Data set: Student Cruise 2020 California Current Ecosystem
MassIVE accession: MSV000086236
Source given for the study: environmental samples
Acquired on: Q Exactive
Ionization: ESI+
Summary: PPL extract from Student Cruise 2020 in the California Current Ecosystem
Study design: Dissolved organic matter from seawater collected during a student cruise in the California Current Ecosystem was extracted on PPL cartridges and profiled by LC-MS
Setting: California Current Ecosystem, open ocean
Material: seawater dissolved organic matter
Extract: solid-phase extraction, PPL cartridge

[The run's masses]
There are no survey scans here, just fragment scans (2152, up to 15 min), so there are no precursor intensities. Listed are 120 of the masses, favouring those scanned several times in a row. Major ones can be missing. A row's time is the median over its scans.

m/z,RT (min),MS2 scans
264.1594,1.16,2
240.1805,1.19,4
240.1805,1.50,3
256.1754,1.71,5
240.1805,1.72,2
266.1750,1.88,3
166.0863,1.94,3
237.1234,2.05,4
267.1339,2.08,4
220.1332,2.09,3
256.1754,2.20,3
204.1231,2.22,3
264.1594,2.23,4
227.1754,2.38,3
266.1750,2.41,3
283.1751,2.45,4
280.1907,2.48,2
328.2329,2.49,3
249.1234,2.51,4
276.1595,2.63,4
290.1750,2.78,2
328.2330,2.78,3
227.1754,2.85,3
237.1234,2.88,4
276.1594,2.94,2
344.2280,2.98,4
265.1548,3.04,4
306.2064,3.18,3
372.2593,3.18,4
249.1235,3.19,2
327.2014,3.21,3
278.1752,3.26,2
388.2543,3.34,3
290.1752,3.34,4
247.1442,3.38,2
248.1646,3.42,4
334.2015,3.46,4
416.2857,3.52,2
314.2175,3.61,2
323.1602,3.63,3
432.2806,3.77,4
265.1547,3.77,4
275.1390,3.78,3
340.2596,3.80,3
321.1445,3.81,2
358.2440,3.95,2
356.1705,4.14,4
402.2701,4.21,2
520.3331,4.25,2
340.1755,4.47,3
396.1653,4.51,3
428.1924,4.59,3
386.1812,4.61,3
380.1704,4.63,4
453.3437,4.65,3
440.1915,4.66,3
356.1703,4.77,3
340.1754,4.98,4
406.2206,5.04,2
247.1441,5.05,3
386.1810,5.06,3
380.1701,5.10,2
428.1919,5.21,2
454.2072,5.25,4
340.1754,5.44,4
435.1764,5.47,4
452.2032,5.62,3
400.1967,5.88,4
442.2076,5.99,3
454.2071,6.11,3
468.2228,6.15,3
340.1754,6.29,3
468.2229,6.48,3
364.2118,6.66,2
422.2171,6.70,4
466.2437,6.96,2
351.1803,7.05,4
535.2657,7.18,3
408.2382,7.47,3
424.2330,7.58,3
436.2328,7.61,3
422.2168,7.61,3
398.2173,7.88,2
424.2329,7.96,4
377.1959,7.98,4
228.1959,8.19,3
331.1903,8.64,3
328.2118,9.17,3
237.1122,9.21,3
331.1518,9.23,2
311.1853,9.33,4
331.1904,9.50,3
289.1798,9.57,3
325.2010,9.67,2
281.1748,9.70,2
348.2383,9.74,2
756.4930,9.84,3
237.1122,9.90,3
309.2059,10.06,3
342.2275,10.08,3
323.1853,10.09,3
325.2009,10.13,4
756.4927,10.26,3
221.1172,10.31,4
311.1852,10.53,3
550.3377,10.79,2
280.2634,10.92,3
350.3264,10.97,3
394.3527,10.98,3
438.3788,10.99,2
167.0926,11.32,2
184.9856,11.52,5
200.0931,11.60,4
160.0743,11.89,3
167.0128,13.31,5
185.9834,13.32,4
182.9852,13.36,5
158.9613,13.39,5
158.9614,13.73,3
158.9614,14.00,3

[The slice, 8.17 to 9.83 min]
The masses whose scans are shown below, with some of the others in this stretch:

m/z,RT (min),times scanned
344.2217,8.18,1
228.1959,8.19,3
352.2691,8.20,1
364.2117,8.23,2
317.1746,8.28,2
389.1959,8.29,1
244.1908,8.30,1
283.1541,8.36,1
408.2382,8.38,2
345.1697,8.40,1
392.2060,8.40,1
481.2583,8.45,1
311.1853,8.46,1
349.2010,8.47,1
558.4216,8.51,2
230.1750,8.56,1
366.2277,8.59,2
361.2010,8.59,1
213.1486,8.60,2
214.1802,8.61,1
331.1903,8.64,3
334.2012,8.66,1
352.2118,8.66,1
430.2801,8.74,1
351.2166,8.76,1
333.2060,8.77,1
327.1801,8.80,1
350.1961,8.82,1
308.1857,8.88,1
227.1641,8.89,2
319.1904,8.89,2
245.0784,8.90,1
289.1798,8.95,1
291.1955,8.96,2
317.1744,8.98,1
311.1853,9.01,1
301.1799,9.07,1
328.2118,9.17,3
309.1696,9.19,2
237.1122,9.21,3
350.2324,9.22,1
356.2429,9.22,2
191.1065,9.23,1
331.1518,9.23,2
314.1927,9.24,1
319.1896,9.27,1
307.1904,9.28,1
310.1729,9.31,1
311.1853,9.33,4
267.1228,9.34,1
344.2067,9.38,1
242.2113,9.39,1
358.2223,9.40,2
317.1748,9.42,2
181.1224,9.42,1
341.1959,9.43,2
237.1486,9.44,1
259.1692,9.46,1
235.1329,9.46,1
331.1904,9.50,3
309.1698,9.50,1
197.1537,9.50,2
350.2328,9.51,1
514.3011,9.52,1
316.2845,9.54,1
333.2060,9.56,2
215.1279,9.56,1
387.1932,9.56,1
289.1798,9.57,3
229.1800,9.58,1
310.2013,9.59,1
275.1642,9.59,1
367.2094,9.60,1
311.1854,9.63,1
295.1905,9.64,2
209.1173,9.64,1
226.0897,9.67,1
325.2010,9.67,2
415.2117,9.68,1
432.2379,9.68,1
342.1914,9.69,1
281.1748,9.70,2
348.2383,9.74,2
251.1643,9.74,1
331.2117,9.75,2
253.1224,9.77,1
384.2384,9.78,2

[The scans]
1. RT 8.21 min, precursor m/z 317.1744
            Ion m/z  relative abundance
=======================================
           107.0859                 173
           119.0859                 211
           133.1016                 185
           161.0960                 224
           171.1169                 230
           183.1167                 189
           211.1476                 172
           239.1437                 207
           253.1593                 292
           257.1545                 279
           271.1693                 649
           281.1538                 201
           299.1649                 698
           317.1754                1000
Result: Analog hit: Psilostachyin B | C=C1C(=O)OC2C1CCC(C)=C1CCC(=O)OC12C | [M+H]+ | delta +54.0470 | +C4H6. 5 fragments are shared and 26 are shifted. Ion C19H25O4+, neutral C19H24O4. Treat the relationship as a lead only.

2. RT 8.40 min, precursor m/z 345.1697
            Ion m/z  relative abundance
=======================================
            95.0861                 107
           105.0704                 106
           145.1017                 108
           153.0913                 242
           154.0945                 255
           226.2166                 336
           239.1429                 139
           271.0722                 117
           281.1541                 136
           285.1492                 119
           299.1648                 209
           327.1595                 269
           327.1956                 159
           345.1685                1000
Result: Losses from the precursor: H2O to 327.1595, CH2O2 to 299.1648, C2H4O2 to 285.1492, CH2O2 + H2O to 281.1541. Low-mass fragments fit 145.1017 C11H13+, 105.0704 C8H9+, 95.0861 C7H11+. No formula scored well. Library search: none.

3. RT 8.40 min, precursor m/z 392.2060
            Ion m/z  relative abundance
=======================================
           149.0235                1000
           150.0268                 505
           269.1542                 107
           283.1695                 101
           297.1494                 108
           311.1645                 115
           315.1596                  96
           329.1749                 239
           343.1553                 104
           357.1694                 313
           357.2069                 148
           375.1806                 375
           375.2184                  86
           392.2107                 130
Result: Losses from the precursor: NH3 to 375.1806, H2O + NH3 to 357.1694. Likely formula C21H26O6 ([M+NH4]+, ion C21H30NO6+).

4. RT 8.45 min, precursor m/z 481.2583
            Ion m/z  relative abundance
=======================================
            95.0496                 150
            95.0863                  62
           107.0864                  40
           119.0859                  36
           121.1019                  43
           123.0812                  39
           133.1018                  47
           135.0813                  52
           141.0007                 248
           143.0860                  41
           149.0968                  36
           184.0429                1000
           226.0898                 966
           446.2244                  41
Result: Low-mass fragments fit 135.0813 C9H11O+, 95.0863 C7H11+, 95.0496 C6H7O+. No formula scored well. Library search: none.

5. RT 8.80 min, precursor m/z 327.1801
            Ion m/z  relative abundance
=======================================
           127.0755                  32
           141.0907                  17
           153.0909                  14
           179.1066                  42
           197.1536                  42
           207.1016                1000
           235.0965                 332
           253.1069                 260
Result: Likely formula C17H26O6 ([M+H]+, ion C17H27O6+).

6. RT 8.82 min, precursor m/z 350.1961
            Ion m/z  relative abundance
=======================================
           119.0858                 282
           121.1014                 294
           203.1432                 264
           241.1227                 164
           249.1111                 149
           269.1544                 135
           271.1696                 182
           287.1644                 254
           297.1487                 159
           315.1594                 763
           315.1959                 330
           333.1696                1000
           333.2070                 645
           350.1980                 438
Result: Losses from the precursor: NH3 to 333.1696, H2O + NH3 to 315.1594. Likely formula C19H24O5 ([M+NH4]+, ion C19H28NO5+).

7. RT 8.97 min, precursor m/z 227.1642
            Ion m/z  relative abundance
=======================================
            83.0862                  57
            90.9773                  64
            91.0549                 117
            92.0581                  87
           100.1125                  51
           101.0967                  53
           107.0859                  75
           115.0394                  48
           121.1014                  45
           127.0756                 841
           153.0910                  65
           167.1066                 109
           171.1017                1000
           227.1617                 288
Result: Losses from the precursor: C4H8 to 171.1017. Likely formula C13H22O3 ([M+H]+, ion C13H23O3+).

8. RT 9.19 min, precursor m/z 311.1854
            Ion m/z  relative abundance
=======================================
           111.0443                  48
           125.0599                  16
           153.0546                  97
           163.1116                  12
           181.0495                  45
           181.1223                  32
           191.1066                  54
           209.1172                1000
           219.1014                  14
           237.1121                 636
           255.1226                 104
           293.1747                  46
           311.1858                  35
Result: Losses from the precursor: C4H8 to 255.1226. Ion formula probably C17H27O5+.

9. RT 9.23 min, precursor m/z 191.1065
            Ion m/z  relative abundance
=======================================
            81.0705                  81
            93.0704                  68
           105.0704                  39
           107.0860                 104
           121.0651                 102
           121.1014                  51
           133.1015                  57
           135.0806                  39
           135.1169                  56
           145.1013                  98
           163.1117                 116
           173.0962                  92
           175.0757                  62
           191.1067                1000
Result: Ion formula C12H15O2+; adduct and structure open.

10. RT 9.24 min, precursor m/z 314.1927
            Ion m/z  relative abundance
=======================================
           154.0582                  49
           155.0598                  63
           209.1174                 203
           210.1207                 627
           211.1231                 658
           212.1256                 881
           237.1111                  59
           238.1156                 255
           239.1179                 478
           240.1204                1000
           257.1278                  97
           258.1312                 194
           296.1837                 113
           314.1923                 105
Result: Losses from the precursor: H2O to 296.1837, C4H8 to 258.1312. No formula scored well. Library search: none.

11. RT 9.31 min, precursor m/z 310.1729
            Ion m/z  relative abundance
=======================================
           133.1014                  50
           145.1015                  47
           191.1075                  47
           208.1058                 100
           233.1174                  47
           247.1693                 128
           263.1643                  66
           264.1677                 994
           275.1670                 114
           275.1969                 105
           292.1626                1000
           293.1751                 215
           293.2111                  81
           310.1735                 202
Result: Losses from the precursor: H2O to 292.1626, CH2O2 to 264.1677. No formula scored well. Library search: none.

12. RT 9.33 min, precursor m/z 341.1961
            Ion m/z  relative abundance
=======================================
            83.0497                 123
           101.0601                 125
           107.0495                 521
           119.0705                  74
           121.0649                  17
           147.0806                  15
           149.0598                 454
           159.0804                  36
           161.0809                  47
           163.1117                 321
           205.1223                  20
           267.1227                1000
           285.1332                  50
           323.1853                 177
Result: Likely formula C18H28O6 ([M+H]+, ion C18H29O6+).
Candidates for C18H28O6 [M+H]+, with the chance of each: CC(C)(C)c1cc(CCC(=O)OCC(CO)(CO)CO)ccc1O (in silico), p=21%; something else, p=79%

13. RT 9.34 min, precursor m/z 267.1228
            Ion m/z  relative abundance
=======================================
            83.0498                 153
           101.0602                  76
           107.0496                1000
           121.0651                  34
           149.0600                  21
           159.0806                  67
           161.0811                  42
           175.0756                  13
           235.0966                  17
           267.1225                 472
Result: Ion formula C14H19O5+; adduct and structure open.

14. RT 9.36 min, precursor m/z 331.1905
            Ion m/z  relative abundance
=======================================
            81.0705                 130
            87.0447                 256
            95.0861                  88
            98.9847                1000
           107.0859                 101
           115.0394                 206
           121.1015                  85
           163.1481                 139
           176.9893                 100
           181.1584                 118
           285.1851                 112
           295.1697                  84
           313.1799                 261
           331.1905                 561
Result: Losses from the precursor: H2O to 313.1799, CH2O2 to 285.1851. Ion formula C20H27O4+; adduct and structure open.

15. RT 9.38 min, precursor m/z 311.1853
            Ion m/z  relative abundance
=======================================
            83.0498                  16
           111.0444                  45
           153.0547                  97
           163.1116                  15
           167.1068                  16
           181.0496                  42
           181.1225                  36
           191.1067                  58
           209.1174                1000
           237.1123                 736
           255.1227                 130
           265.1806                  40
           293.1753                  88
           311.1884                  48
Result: Losses from the precursor: C4H8 to 255.1227. Likely formula C17H26O5 ([M+H]+, ion C17H27O5+).

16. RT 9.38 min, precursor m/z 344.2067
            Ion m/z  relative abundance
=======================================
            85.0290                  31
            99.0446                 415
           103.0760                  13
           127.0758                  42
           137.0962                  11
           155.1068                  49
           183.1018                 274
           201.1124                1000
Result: Ion formula C17H30NO6+; adduct and structure open.

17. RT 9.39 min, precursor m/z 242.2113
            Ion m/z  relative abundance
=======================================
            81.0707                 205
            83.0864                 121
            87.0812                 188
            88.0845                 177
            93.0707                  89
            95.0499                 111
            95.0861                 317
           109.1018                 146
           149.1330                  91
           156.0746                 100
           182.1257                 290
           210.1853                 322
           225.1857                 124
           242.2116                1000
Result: Ion formula C14H28NO2+; adduct and structure open.

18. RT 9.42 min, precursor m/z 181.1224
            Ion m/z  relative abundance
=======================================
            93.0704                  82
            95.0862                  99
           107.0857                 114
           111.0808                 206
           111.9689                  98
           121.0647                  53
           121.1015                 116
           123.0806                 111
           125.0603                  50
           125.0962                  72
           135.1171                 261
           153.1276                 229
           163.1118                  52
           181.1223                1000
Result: Ion formula C11H17O2+; adduct and structure open.

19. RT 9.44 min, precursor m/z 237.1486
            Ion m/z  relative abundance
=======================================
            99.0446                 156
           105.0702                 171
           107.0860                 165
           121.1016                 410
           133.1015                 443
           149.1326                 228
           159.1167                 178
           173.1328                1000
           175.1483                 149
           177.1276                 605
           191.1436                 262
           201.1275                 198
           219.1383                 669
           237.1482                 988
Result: Level 3: related to the [M+H]+ ion of Damsin, C=C1C(=O)OC2C1CCC(C)C1CCC(=O)C12C, with -C (-12.0000 Da). (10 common, 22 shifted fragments) That gives C14H20O3 ([M+H]+). Treat the relationship as a lead only.

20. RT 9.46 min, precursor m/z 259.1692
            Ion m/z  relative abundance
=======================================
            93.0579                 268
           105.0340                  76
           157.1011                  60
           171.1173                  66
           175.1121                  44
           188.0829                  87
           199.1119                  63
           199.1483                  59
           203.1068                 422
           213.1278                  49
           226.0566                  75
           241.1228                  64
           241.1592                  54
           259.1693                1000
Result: Ion formula C17H23O2+; adduct and structure open.
Candidates for C17H22O2 [M+H]+, with the chance of each: geranyl benzoate, CC(C)=CCCC(C)=CCOC(=O)c1ccccc1, p=12%; something else, p=88%

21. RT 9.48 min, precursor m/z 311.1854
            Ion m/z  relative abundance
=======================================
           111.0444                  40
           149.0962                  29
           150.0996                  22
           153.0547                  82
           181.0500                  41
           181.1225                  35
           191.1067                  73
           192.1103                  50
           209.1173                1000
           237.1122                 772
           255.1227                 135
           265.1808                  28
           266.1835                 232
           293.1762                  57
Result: Losses from the precursor: C4H8 to 255.1227. Likely formula C17H26O5 ([M+H]+, ion C17H27O5+).

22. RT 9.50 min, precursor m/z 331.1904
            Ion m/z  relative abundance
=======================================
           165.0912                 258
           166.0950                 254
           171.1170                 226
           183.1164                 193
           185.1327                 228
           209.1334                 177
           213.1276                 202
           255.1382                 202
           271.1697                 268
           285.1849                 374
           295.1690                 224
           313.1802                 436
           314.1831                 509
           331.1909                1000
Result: Losses from the precursor: H2O to 313.1802, CH2O2 to 285.1849, C2H4O2 to 271.1697, C6H10O4 to 185.1327. Ion formula C20H27O4+; adduct and structure open.

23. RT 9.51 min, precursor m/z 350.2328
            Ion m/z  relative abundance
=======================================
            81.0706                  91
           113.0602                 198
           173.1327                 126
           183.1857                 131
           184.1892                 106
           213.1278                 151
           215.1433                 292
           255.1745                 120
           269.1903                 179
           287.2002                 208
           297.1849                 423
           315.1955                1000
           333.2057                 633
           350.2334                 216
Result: Likely formula C20H28O4 ([M+NH4]+, ion C20H32NO4+).

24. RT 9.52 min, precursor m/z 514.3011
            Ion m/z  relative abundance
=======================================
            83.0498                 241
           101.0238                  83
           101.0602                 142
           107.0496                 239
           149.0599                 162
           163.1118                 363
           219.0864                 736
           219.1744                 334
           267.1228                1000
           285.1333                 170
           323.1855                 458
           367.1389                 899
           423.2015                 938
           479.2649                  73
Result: Likely formula C26H40O9 ([M+NH4]+, ion C26H44NO9+).
Candidates for C26H40O9 [M+NH4]+, with the chance of each: CC(C)(C)c1cc(CCC(=O)OCC(CO)(CO)COC(=O)CCC(=O)O)cc(C(C)(C)C)c1O (in silico), p=17%; something else, p=83%

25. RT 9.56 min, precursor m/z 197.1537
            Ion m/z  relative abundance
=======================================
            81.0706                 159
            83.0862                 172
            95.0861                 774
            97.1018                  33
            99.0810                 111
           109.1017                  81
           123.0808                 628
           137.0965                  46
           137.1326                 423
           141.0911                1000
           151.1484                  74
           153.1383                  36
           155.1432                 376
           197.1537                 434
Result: Ion formula C12H21O2+; adduct and structure open.

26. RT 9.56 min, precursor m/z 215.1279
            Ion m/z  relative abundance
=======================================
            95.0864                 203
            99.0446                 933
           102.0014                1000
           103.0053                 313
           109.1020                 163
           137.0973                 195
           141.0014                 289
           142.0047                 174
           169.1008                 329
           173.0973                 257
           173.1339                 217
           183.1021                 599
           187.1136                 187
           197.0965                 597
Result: Losses from the precursor: CH4O to 183.1021. Ion formula probably C11H19O4+. The call may need more than this one scan.

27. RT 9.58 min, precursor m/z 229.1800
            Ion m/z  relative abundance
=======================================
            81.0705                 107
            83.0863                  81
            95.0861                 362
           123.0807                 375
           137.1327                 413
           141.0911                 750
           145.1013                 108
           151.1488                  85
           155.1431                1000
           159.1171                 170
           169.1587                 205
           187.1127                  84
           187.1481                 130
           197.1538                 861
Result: Likely formula C13H24O3 ([M+H]+, ion C13H25O3+).

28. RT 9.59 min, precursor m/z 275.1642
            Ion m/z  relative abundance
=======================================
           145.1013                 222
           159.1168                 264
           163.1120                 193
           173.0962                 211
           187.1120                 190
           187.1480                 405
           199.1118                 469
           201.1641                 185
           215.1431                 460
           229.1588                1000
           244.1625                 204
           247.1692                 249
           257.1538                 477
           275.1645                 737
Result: Ion formula C17H23O3+; adduct and structure open.

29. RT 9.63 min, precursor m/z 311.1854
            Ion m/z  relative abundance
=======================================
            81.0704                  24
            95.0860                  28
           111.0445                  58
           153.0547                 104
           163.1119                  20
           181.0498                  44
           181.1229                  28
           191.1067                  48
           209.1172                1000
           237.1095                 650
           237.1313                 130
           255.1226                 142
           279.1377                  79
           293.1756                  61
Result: Losses from the precursor: C4H8 to 255.1226. Likely formula C17H26O5 ([M+H]+, ion C17H27O5+).

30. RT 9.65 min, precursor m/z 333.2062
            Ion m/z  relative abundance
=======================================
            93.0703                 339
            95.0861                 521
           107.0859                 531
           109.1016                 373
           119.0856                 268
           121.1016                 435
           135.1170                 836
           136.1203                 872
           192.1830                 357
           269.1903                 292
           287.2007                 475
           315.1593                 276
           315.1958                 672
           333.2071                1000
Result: Appears at about the same time as scan 23, and together they fit one molecule, C20H28O4, as [M+NH4]+ there and [M+H]+ here. So this ion is probably C20H29O4+.

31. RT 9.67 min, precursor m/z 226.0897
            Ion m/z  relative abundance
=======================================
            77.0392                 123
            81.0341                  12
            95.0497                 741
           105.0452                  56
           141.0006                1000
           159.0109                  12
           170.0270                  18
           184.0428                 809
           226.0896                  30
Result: Likely formula C11H15NO2S ([M+H]+, ion C11H16NO2S+).
Candidates for C11H15NO2S [M+H]+, with the chance of each: N-pent-4-en-2-ylbenzenesulfonamide, C=CCC(C)NS(=O)(=O)c1ccccc1, p=10%; something else, p=90%

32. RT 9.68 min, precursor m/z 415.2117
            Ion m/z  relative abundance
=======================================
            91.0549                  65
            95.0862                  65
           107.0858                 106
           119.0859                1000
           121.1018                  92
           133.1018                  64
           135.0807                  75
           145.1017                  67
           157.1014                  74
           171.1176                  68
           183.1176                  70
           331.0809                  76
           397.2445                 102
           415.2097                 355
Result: Ion formula C24H31O6+; adduct and structure open.

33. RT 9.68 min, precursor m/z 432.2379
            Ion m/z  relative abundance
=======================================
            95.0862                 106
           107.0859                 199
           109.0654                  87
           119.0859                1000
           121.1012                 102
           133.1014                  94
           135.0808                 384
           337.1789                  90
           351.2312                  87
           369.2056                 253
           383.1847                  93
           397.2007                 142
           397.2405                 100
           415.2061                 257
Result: Likely Eplerenone, COC(=O)C1C=C2CC(=O)CCC2(C)C23OC2CC2(C)C(CCC24CCC(=O)O4)C13 (C24H30O6, [M+NH4]+).
Candidates for C24H30O6 [M+NH4]+, with the chance of each: Eplerenone, COC(=O)C1C=C2CC(=O)CCC2(C)C23OC2CC2(C)C(CCC24CCC(=O)O4)C13, p=75%; CC1=C2CC(=O)OC(C)(C)C2=CCC2(C)C3=C(COC3=O)C(C)(C(=O)C(C)O)CC12, p=3%; something else, p=22%

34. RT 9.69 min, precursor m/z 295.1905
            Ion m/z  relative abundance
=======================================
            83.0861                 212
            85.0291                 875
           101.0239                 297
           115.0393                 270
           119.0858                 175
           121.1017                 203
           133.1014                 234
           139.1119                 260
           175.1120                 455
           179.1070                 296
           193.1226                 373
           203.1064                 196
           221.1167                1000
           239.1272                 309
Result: Likely formula C17H26O4 ([M+H]+, ion C17H27O4+).

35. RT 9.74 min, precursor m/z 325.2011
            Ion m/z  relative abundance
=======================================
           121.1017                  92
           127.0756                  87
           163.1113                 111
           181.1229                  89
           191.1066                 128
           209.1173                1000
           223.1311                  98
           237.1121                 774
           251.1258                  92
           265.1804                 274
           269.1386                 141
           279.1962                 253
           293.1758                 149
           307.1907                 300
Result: Losses from the precursor: H2O to 307.1907, CH4O to 293.1758, CH2O2 to 279.1962, C2H4O2 to 265.1804. Likely formula C18H28O5 ([M+H]+, ion C18H29O5+).

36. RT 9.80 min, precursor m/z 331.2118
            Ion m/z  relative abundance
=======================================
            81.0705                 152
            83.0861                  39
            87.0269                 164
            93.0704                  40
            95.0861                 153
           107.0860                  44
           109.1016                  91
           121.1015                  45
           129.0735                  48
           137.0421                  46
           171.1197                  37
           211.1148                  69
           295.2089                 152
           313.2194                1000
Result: Ion formula C17H31O6+; adduct and structure open. This scan alone may not settle the call. Much of the strong signal is not assigned to this ion.

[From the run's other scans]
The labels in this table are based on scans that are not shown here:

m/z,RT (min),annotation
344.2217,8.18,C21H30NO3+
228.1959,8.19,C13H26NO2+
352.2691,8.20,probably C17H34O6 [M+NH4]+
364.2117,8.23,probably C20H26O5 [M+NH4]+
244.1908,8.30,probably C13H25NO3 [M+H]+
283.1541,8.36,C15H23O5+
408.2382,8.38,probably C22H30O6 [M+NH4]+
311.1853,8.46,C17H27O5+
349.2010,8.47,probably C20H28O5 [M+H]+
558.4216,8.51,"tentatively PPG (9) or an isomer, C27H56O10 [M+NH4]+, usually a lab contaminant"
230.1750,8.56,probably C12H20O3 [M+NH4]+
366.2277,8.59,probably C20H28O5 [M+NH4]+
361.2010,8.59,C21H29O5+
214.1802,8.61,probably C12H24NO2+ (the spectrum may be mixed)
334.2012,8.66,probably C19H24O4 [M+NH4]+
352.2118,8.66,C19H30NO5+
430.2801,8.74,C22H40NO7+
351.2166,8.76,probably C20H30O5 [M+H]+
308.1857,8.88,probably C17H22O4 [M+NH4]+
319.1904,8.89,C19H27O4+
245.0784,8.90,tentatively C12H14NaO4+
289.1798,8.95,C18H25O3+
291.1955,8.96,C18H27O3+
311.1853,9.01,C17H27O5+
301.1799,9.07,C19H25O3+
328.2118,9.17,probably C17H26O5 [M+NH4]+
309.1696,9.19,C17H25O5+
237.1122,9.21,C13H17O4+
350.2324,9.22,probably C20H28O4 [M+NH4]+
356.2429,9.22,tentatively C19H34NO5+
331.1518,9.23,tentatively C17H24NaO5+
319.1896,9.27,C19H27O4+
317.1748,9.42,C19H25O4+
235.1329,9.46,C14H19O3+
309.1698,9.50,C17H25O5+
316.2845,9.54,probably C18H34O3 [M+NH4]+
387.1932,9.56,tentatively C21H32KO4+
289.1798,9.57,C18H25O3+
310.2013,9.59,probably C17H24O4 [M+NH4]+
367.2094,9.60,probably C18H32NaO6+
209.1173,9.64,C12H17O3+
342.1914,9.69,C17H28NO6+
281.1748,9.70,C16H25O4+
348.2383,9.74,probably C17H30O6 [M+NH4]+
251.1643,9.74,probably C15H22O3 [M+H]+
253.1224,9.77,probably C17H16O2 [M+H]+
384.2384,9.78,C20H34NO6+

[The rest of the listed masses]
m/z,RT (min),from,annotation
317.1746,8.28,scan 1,probably C19H24O4 [M+H]+
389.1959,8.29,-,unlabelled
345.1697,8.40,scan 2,unlabelled
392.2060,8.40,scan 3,probably C21H26O6 [M+NH4]+
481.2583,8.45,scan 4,unlabelled
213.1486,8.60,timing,probably [M+H]+ of the molecule that gives 230.1750 (C12H20O3)
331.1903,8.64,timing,probably [M+H-H2O]+ of the molecule that gives 366.2277 (C20H28O5)
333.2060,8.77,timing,probably [M+H-H2O]+ of the molecule that gives 351.2166 (C20H30O5)
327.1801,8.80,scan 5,probably C17H26O6 [M+H]+
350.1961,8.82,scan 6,probably C19H24O5 [M+NH4]+
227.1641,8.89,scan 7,probably C13H22O3 [M+H]+
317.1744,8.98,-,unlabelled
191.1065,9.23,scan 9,C12H15O2+
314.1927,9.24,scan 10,unlabelled
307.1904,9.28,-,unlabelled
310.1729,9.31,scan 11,unlabelled
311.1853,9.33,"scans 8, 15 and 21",probably C17H26O5 [M+H]+
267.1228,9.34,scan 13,C14H19O5+
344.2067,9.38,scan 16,C17H30NO6+
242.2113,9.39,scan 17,C14H28NO2+
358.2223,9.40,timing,probably [M+NH4]+ of the molecule that gives 341.1959 (C18H28O6)
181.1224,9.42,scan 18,C11H17O2+
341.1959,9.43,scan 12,probably C18H28O6 [M+H]+
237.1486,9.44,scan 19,probably C14H20O3 [M+H]+
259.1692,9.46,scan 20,C17H23O2+
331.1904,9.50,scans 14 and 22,C20H27O4+
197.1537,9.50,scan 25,C12H21O2+
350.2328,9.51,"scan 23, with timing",probably [M+NH4]+ of the molecule that gives 333.2060 (C20H28O4)
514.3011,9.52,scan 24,probably C26H40O9 [M+NH4]+
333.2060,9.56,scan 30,probably C20H28O4 [M+H]+
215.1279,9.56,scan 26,tentatively C11H19O4+
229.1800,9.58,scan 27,probably C13H24O3 [M+H]+
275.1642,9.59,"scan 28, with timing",probably [M+H-H2O]+ of the molecule that gives 310.2013 (C17H24O4)
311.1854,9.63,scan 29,probably C17H26O5 [M+H]+
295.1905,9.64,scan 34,probably C17H26O4 [M+H]+
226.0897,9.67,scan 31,probably C11H15NO2S [M+H]+
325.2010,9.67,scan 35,probably C18H28O5 [M+H]+
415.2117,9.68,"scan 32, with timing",probably [M+H]+ of the molecule that gives 432.2379 (likely Eplerenone)
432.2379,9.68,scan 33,"likely Eplerenone, C24H30O6 [M+NH4]+"
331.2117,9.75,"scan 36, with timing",probably [M+H]+ of the molecule that gives 348.2383 (C17H30O6)

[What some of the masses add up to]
- At 8.56 min, 2 masses probably come from one molecule, C12H20O3: 230.1750 [M+NH4]+ and 213.1486 [M+H]+.
- At 8.59 min, 2 masses probably come from one molecule, C20H28O5: 366.2277 [M+NH4]+ and 331.1903 [M+H-H2O]+.
- At 8.76 min, 2 masses probably come from one molecule, C20H30O5: 351.2166 [M+H]+ and 333.2060 [M+H-H2O]+.
- At 9.43 min, 2 masses probably come from one molecule, C18H28O6: 341.1959 [M+H]+ and 358.2223 [M+NH4]+.
- At 9.56 min, 2 masses probably come from one molecule, C20H28O4: 333.2060 [M+H]+ and 350.2328 [M+NH4]+.
- At 9.59 min, 2 masses probably come from one molecule, C17H24O4: 310.2013 [M+NH4]+ and 275.1642 [M+H-H2O]+.
- At 9.68 min, 2 masses probably come from one molecule, likely Eplerenone (C24H30O6): 432.2379 [M+NH4]+ and 415.2117 [M+H]+.
- At 9.74 min, 2 masses probably come from one molecule, C17H30O6: 348.2383 [M+NH4]+ and 331.2117 [M+H]+.